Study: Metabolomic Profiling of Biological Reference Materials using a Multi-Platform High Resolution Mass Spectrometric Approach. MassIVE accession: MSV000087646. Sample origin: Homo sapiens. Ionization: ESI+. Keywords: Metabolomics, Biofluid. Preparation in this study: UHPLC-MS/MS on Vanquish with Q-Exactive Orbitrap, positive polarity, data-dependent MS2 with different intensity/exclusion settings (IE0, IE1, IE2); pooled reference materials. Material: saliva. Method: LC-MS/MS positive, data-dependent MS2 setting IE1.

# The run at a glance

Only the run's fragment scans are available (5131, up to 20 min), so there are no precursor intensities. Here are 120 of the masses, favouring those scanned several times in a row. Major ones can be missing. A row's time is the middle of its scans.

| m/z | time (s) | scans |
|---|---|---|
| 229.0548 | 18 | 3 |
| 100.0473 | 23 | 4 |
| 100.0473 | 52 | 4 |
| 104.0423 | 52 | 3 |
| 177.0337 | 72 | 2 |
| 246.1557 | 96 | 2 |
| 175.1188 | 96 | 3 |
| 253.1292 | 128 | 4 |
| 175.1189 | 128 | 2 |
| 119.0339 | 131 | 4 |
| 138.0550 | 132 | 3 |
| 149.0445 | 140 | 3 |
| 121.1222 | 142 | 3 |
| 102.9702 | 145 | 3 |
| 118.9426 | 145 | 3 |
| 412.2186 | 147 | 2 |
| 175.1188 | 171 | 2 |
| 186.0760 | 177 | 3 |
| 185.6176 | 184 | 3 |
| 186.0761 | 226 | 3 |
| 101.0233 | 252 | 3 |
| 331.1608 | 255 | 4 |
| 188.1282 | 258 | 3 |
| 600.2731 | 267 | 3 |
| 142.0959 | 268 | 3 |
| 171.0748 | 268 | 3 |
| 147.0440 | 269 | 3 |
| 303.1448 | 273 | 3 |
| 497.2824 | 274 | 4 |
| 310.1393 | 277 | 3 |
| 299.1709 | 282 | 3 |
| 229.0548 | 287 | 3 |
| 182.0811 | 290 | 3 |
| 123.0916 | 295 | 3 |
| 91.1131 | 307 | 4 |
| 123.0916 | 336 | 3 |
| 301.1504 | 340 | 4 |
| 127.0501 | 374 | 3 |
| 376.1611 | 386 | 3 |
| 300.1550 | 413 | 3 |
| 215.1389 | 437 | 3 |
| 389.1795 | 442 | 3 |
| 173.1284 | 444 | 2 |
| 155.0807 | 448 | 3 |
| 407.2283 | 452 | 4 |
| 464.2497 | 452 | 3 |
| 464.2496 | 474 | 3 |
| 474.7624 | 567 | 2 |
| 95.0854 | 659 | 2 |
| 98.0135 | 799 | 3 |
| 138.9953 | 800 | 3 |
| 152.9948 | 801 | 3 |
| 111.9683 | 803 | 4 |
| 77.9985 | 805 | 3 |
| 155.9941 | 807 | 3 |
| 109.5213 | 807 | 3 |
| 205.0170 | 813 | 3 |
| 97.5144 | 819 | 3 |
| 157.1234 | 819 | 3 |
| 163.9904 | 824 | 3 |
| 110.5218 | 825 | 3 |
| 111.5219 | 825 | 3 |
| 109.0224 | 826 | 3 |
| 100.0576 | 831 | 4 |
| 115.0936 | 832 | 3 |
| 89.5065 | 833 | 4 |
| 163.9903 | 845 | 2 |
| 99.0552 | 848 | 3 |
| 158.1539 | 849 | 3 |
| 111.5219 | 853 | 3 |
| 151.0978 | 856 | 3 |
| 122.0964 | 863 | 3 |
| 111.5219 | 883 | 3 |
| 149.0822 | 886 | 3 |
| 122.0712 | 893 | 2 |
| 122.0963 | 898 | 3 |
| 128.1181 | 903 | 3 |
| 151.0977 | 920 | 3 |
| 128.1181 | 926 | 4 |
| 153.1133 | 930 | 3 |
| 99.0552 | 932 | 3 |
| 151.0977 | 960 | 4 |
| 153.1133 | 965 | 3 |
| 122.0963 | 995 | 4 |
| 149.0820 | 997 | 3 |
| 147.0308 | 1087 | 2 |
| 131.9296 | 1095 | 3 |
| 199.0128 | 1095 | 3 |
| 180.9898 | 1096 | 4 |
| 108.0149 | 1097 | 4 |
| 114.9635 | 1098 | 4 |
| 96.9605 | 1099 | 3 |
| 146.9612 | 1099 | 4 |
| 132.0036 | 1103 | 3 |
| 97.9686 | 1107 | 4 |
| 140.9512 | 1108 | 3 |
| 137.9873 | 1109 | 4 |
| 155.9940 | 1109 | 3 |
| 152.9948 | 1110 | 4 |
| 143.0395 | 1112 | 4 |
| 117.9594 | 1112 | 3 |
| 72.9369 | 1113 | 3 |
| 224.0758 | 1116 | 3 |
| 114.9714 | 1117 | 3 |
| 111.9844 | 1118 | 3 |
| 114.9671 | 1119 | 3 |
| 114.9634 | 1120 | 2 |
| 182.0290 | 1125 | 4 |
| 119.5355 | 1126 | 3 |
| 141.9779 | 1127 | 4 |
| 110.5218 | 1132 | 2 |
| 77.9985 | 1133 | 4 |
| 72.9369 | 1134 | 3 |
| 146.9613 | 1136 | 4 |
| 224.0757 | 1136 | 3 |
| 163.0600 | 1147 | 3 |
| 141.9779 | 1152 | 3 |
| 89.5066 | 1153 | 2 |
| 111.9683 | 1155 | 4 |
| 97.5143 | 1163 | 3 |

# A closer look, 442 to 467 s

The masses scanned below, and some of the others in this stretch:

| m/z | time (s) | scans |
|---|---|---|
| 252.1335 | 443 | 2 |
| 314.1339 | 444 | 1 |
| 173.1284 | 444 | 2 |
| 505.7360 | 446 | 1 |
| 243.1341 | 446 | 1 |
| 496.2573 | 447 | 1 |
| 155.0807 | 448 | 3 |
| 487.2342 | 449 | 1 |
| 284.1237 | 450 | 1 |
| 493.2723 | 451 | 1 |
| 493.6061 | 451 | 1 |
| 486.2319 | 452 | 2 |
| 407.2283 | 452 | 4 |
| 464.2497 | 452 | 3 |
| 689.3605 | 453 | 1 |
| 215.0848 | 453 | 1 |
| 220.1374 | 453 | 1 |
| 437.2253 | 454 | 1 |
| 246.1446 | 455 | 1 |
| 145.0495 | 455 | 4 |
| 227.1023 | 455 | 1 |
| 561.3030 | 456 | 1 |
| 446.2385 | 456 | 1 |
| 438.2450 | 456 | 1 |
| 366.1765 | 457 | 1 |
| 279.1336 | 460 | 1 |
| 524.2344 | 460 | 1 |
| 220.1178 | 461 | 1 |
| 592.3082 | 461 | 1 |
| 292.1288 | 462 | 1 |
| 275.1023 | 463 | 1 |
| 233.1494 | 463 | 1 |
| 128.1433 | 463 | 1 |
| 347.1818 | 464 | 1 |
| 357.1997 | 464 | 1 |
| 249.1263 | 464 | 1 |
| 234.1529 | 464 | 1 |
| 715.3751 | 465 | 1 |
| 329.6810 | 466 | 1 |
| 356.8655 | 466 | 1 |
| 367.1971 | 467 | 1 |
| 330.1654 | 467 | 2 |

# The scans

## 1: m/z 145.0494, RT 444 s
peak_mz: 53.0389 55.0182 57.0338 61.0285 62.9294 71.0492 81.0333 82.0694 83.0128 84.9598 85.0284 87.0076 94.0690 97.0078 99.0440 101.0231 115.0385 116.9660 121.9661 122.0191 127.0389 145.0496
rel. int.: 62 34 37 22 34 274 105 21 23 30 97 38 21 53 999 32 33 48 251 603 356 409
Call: Ion formula C6H9O4+; adduct and structure open.
Assigned peaks:
- 53.0389 C4H5+ (loss of C2H4O4)
- 71.0492 C4H7O+ (loss of C2H2O3)
- 81.0333 C5H5O+ (loss of CH2O2 + H2O)
- 85.0284 C4H5O2+ (loss of C2H4O2)
- 99.0440 C5H7O2+ (loss of CH2O2)
- 127.0389 C6H7O3+ (loss of H2O)
- 145.0496 C6H9O4+ precursor

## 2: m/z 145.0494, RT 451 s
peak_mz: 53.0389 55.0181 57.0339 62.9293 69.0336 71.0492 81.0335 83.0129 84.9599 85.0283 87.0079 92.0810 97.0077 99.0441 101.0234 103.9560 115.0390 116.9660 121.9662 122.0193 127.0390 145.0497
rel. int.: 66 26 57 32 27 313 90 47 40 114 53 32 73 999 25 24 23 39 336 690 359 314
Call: Ion formula C6H9O4+; adduct and structure open.
Assigned peaks:
- 53.0389 C4H5+ (loss of C2H4O4)
- 57.0339 C3H5O+ (loss of C3H4O3)
- 71.0492 C4H7O+ (loss of C2H2O3)
- 81.0335 C5H5O+ (loss of CH2O2 + H2O)
- 83.0129 C4H3O2+ (loss of C2H6O2)
- 85.0283 C4H5O2+ (loss of C2H4O2)
- 87.0079 C3H3O3+ (loss of C3H6O)
- 99.0441 C5H7O2+ (loss of CH2O2)
- 127.0390 C6H7O3+ (loss of H2O)
- 145.0497 C6H9O4+ precursor

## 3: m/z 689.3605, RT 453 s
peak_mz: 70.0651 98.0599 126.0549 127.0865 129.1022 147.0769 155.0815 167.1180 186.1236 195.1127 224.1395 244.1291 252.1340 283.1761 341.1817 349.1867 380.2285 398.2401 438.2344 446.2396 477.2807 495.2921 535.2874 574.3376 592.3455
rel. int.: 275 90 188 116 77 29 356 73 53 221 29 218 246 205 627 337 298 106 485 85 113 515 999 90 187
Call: C32H49N8O9+; most likely C32H48N8O9 as [M+H]+. No structure assigned.
Assigned peaks:
- 70.0651 C4H8N+
- 98.0599 C5H8NO+
- 126.0549 C6H8NO2+
- 127.0865 C6H11N2O+
- 129.1022 C6H13N2O+
- 155.0815 C7H11N2O2+
- 167.1180 C9H15N2O+
- 186.1236 C8H16N3O2+
- 195.1127 C10H15N2O2+
- 244.1291 C10H18N3O4+
- 252.1340 C12H18N3O3+
- 398.2401 C18H32N5O5+
- 438.2344 C20H32N5O6+
- 495.2921 C23H39N6O6+
- 535.2874 C25H39N6O7+
- 592.3455 C28H46N7O7+ (loss of C4H3NO2)
Possible structures for C32H48N8O9 [M+H]+ (probability):
- NCC(=O)N1CCCC1C(=O)N1CCCC1C(=O)N1CCCC1C(=O)N1CCCC1C(=O)N1CCCC1C(=O)NC(CCC(N)=O)C(=O)O (in silico), p=0.22
- other, p=0.78

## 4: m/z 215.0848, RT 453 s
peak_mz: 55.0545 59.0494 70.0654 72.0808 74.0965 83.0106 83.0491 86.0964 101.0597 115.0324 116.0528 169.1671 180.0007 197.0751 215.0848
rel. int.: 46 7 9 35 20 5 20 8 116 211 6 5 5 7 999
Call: C9H15N2O2S+; most likely C9H14N2O2S as [M+H]+. No structure assigned.
Assigned peaks:
- 55.0545 C4H7+
- 70.0654 C4H8N+
- 72.0808 C4H10N+
- 74.0965 C4H12N+
- 83.0491 C5H7O+
- 101.0597 C5H9O2+
- 115.0324 C4H7N2S+
- 215.0848 C9H15N2O2S+ precursor

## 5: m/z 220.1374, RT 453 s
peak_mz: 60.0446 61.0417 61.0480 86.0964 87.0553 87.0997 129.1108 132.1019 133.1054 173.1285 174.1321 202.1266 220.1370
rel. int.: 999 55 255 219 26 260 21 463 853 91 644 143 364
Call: Ion formula C9H19N2O4+; adduct and structure open. What was isolated is the M+1 isotope of that ion.

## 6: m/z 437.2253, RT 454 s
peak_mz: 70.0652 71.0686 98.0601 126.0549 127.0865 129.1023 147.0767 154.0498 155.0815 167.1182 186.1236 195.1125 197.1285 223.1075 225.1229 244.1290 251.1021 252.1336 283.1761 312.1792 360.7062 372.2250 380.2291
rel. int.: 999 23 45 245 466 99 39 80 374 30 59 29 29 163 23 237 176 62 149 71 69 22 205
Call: Low-mass fragments fit 155.0815 C7H11N2O2+, 154.0498 C7H8NO3+, 129.1023 C6H13N2O+, 127.0865 C6H11N2O+, 126.0549 C6H8NO2+, 70.0652 C4H8N+. Commonly read as 70.0652 (proline immonium), though other structures fit.

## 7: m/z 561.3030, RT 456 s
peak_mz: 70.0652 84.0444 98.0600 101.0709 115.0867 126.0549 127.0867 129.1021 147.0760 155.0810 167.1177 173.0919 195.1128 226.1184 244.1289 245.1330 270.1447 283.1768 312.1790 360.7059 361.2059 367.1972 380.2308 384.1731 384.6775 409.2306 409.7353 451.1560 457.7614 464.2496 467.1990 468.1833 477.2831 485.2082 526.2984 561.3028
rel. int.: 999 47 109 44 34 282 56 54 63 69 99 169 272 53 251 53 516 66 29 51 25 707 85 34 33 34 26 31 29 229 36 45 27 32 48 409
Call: C27H41N6O7+; most likely C27H40N6O7 as [M+H]+. No structure assigned.
Assigned peaks:
- 70.0652 C4H8N+
- 84.0444 C4H6NO+
- 98.0600 C5H8NO+
- 101.0709 C4H9N2O+
- 126.0549 C6H8NO2+
- 127.0867 C6H11N2O+
- 129.1021 C6H13N2O+
- 147.0760 C5H11N2O3+
- 155.0810 C7H11N2O2+
- 167.1177 C9H15N2O+
- 173.0919 C7H13N2O3+
- 195.1128 C10H15N2O2+
- 226.1184 C10H16N3O3+
- 244.1289 C10H18N3O4+
- 270.1447 C12H20N3O4+
- 283.1768 C13H23N4O3+
- 367.1972 C17H27N4O5+
- 464.2496 C22H34N5O6+ (loss of C5H7NO)
- 561.3028 C27H41N6O7+ precursor
Possible structures for C27H40N6O7 [M+H]+ (probability):
- O=C(O)CNC(=O)C1CCCN1C(=O)C1CCCN1C(=O)C1CCCN1C(=O)C1CCCN1C(=O)C1CCCN1 (in silico), p=0.20
- O=C(O)C1CCCN1C(=O)CNC(=O)C1CCCN1C(=O)C1CCCN1C(=O)C1CCCN1C(=O)C1CCCN1 (in silico), p=0.03
- other, p=0.77

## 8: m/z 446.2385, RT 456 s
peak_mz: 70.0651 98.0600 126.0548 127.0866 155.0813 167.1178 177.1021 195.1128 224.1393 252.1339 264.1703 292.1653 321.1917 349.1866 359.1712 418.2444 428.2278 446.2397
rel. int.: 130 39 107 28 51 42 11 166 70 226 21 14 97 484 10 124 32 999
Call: C22H32N5O5+; most likely C22H31N5O5 as [M+H]+. No structure assigned.
Assigned peaks:
- 70.0651 C4H8N+
- 98.0600 C5H8NO+
- 126.0548 C6H8NO2+
- 127.0866 C6H11N2O+
- 155.0813 C7H11N2O2+
- 167.1178 C9H15N2O+
- 195.1128 C10H15N2O2+
- 224.1393 C11H18N3O2+
- 252.1339 C12H18N3O3+
- 264.1703 C14H22N3O2+
- 321.1917 C16H25N4O3+
- 349.1866 C17H25N4O4+ (loss of C5H7NO)
- 418.2444 C21H32N5O4+ (loss of CO)
- 428.2278 C22H30N5O4+ (loss of H2O)
- 446.2397 C22H32N5O5+ precursor
Possible structures for C22H31N5O5 [M+H]+ (probability):
- O=C1NCC(=O)N2CCCC2C(=O)N2CCCC2C(=O)N2CCCC2C(=O)N2CCCC12 (in silico), p=0.20
- other, p=0.80

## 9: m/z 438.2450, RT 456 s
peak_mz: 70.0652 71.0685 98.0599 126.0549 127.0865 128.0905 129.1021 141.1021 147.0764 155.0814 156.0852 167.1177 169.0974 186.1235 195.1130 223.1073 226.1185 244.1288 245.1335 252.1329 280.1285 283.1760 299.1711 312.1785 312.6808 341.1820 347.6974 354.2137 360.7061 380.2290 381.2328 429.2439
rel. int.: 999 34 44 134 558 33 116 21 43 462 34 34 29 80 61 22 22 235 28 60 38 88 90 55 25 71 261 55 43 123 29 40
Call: Low-mass fragments fit 155.0814 C7H11N2O2+, 129.1021 C6H13N2O+, 127.0865 C6H11N2O+, 126.0549 C6H8NO2+, 70.0652 C4H8N+. Commonly read as 70.0652 (proline immonium), though other structures fit.

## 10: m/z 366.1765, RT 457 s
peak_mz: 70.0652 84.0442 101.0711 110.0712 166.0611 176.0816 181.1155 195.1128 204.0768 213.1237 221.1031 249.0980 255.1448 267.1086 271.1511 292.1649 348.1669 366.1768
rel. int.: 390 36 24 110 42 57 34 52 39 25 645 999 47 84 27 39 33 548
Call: Ion formula C16H24N5O5+; adduct and structure open.
Assigned peaks:
- 70.0652 C4H8N+
- 110.0712 C5H8N3+
- 166.0611 C7H8N3O2+
- 176.0816 C9H10N3O+
- 195.1128 C10H15N2O2+
- 221.1031 C10H13N4O2+
- 249.0980 C11H13N4O3+
- 255.1448 C11H19N4O3+
- 267.1086 C11H15N4O4+ (loss of C5H9NO)
- 366.1768 C16H24N5O5+ precursor
Possible structures (probability):
- CC(C)C(NC(=O)C(Cc1cnc[nH]1)NC(=O)C(N)CCC(=O)O)C(=O)O as [M+H-H2O]+, p=0.14
- CC(C)C(NC(=O)C(Cc1cnc[nH]1)NC(=O)C1CCC(=O)N1)C(=O)O as [M+H]+ (in silico), p=0.12
- other, p=0.74

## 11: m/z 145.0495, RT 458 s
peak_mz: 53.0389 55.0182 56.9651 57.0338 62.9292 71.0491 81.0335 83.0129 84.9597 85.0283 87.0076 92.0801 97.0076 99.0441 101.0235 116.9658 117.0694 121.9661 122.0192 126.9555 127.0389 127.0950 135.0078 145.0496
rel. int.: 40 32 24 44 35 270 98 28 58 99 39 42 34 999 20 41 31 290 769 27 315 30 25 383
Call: Ion formula C6H9O4+; adduct and structure open.
Assigned peaks:
- 57.0338 C3H5O+ (loss of C3H4O3)
- 71.0491 C4H7O+ (loss of C2H2O3)
- 81.0335 C5H5O+ (loss of CH2O2 + H2O)
- 85.0283 C4H5O2+ (loss of C2H4O2)
- 99.0441 C5H7O2+ (loss of CH2O2)
- 127.0389 C6H7O3+ (loss of H2O)
- 145.0496 C6H9O4+ precursor

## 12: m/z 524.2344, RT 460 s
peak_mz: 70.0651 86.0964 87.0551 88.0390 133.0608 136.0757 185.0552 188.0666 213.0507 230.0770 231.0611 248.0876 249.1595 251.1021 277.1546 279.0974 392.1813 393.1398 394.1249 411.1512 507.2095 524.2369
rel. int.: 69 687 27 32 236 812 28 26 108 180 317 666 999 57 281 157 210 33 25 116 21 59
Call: C23H34N5O9+; most likely C23H33N5O9 as [M+H]+. No structure assigned.
Assigned peaks:
- 70.0651 C4H8N+
- 86.0964 C5H12N+
- 133.0608 C4H9N2O3+
- 136.0757 C8H10NO+
- 213.0507 C8H9N2O5+
- 230.0770 C8H12N3O5+
- 231.0611 C8H11N2O6+
- 248.0876 C8H14N3O6+
- 249.1595 C14H21N2O2+
- 251.1021 C12H15N2O4+
- 277.1546 C15H21N2O3+
- 279.0974 C13H15N2O5+
- 392.1813 C19H26N3O6+
- 411.1512 C17H23N4O8+
- 524.2369 C23H34N5O9+ precursor

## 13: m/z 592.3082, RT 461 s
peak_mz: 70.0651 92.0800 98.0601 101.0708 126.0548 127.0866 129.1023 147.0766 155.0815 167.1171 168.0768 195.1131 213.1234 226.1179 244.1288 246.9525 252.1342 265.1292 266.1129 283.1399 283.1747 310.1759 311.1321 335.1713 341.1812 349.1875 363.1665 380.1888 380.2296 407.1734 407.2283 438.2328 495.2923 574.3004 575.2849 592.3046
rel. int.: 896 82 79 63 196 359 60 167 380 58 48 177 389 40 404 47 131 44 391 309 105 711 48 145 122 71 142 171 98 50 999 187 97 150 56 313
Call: C27H42N7O8+; most likely C27H41N7O8 as [M+H]+. No structure assigned.
Assigned peaks:
- 70.0651 C4H8N+
- 98.0601 C5H8NO+
- 101.0708 C4H9N2O+
- 126.0548 C6H8NO2+
- 127.0866 C6H11N2O+
- 129.1023 C6H13N2O+
- 147.0766 C5H11N2O3+
- 155.0815 C7H11N2O2+
- 167.1171 C9H15N2O+
- 168.0768 C7H10N3O2+
- 195.1131 C10H15N2O2+
- 213.1234 C10H17N2O3+
- 226.1179 C10H16N3O3+
- 244.1288 C10H18N3O4+
- 252.1342 C12H18N3O3+
- 265.1292 C12H17N4O3+
- 266.1129 C12H16N3O4+
- 283.1399 C12H19N4O4+
- 283.1747 C12H27O7+
- 310.1759 C15H24N3O4+
- 335.1713 C16H23N4O4+
- 341.1812 C15H25N4O5+
- 349.1875 C17H25N4O4+
- 363.1665 C17H23N4O5+
- 380.1888 C12H26N7O7+
- 380.2296 C18H30N5O4+
- 407.2283 C20H31N4O5+
- 495.2923 C23H39N6O6+ (loss of C4H3NO2)
- 592.3046 C27H42N7O8+ precursor

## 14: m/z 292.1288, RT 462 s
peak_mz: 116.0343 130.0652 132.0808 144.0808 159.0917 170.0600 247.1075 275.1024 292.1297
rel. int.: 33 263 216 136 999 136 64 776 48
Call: [M+H]+ of C14H17N3O4; probably Trp-Ser, NC(Cc1c[nH]c2ccccc12)C(=O)NC(CO)C(=O)O or a near isomer.
Assigned peaks:
- 130.0652 C9H8N+
- 132.0808 C9H10N+
- 144.0808 C10H10N+
- 159.0917 C10H11N2+
- 170.0600 C11H8NO+
- 247.1075 C13H15N2O3+ (loss of CH3NO)
- 275.1024 C14H15N2O4+ (loss of NH3)
- 292.1297 C14H18N3O4+ precursor

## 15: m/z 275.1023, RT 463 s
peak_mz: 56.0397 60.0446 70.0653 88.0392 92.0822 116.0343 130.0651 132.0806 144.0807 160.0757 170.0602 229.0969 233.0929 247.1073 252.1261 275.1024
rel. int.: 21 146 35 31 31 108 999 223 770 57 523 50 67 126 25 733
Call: Elutes with scan 14, and together they fit one molecule, C14H17N3O4, as [M+H]+ there and [M+H-NH3]+ here. That would make the ion C14H15N2O4+.
Assigned peaks:
- 60.0446 C2H6NO+
- 116.0343 C4H6NO3+
- 130.0651 C9H8N+
- 132.0806 C9H10N+
- 144.0807 C10H10N+
- 160.0757 C10H10NO+
- 170.0602 C11H8NO+
- 229.0969 C13H13N2O2+ (loss of CH2O2)
- 233.0929 C12H13N2O3+ (loss of C2H2O)
- 247.1073 C13H15N2O3+ (loss of CO)
- 275.1024 C14H15N2O4+ precursor

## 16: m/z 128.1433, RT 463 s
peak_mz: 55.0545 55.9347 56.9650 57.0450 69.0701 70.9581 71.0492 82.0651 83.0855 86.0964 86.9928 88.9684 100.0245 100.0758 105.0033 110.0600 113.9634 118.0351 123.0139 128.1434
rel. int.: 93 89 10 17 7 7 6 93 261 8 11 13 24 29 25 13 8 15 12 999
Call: Ion formula C8H18N+; adduct and structure open.
Assigned peaks:
- 55.0545 C4H7+ (loss of C4H11N)
- 83.0855 C6H11+ (loss of C2H7N)
- 128.1434 C8H18N+ precursor

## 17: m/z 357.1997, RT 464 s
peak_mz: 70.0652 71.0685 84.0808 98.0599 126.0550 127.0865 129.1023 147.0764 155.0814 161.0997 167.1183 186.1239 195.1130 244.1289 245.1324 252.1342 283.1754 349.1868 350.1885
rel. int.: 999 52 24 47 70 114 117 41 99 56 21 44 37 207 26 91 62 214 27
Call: Low-mass fragments fit 155.0814 C7H11N2O2+, 129.1023 C6H13N2O+, 127.0865 C6H11N2O+, 126.0550 C6H8NO2+, 70.0652 C4H8N+. Commonly read as 70.0652 (proline immonium), though other structures fit.

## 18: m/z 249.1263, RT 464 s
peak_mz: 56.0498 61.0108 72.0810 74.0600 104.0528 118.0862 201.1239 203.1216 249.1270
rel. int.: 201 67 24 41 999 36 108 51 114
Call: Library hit: met-val; C10H20N2O3S; [M+H]+; CSCCC(N)C(=O)NC(C(=O)O)C(C)C.
Assigned peaks:
- 56.0498 C3H6N+
- 61.0108 C2H5S+
- 72.0810 C4H10N+ valine immonium
- 74.0600 C3H8NO+
- 104.0528 C4H10NS+ from *C(N)CCSC
- 118.0862 C5H12NO2+ from *NC(C(=O)O)C(C)C
- 201.1239 C9H17N2O3+ (loss of CH4S)
- 203.1216 C9H19N2OS+ (loss of CH2O2)
- 249.1270 C10H21N2O3S+ precursor

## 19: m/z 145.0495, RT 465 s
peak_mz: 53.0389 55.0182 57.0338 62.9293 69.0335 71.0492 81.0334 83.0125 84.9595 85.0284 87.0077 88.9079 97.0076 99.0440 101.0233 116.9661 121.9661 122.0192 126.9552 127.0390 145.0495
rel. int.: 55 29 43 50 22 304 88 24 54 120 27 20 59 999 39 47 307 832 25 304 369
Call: Ion formula C6H9O4+; adduct and structure open.
Assigned peaks:
- 53.0389 C4H5+ (loss of C2H4O4)
- 57.0338 C3H5O+ (loss of C3H4O3)
- 71.0492 C4H7O+ (loss of C2H2O3)
- 81.0334 C5H5O+ (loss of CH2O2 + H2O)
- 85.0284 C4H5O2+ (loss of C2H4O2)
- 99.0440 C5H7O2+ (loss of CH2O2)
- 127.0390 C6H7O3+ (loss of H2O)
- 145.0495 C6H9O4+ precursor

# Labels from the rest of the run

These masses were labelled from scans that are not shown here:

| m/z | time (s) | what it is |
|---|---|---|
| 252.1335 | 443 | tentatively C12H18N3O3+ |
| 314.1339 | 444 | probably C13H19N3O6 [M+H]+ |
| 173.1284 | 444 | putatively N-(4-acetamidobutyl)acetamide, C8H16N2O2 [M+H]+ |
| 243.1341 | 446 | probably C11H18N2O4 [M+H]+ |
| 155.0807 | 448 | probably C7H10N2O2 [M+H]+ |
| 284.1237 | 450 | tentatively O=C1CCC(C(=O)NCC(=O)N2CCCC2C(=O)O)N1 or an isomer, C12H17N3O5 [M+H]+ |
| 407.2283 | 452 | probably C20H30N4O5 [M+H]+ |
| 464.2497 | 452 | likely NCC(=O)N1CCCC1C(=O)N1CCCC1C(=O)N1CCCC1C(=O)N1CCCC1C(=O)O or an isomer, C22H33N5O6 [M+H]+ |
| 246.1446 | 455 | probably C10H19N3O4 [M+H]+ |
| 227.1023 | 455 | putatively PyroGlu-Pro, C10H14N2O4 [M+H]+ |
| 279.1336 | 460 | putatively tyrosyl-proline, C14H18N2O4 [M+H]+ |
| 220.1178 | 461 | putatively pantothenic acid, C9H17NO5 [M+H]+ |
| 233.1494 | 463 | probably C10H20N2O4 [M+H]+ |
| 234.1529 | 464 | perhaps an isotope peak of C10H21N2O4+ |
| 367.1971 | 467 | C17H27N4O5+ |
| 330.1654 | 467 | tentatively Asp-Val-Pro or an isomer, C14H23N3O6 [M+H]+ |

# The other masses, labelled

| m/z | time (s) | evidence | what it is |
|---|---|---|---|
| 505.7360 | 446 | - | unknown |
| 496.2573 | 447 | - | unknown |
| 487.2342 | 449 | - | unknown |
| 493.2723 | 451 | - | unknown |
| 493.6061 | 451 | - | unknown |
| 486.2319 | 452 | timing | probably [M+Na]+ of the molecule that gives 464.2497 (C22H33N5O6) |
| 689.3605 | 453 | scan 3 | probably C32H48N8O9 [M+H]+ |
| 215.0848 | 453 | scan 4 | probably C9H14N2O2S [M+H]+ |
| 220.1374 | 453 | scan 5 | perhaps an isotope peak of C9H19N2O4+ |
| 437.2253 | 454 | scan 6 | unknown |
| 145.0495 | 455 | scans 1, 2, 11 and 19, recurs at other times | C6H9O4+ (perhaps background, or a peak's tail) |
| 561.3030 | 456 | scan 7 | probably C27H40N6O7 [M+H]+ |
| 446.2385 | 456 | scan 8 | probably C22H31N5O5 [M+H]+ |
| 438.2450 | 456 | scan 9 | unknown |
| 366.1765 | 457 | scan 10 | C16H24N5O5+ |
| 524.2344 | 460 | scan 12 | probably C23H33N5O9 [M+H]+ |
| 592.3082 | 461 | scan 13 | probably C27H41N7O8 [M+H]+ |
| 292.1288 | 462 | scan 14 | likely Trp-Ser or an isomer, C14H17N3O4 [M+H]+ |
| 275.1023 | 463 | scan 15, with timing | probably [M+H-NH3]+ of the molecule that gives 292.1288 (likely Trp-Ser or an isomer) |
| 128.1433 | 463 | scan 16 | C8H18N+ |
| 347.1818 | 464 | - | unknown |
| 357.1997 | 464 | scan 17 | unknown |
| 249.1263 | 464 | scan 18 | putatively met-val, C10H20N2O3S [M+H]+ |
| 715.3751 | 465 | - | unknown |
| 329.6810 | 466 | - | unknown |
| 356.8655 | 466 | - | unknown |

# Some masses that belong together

- At 452 s, 2 masses probably come from one molecule, likely NCC(=O)N1CCCC1C(=O)N1CCCC1C(=O)N1CCCC1C(=O)N1CCCC1C(=O)O or an isomer (C22H33N5O6): 464.2497 [M+H]+ and 486.2319 [M+Na]+.
- At 462 s, 2 masses probably come from one molecule, likely Trp-Ser or an isomer (C14H17N3O4): 292.1288 [M+H]+ and 275.1023 [M+H-NH3]+.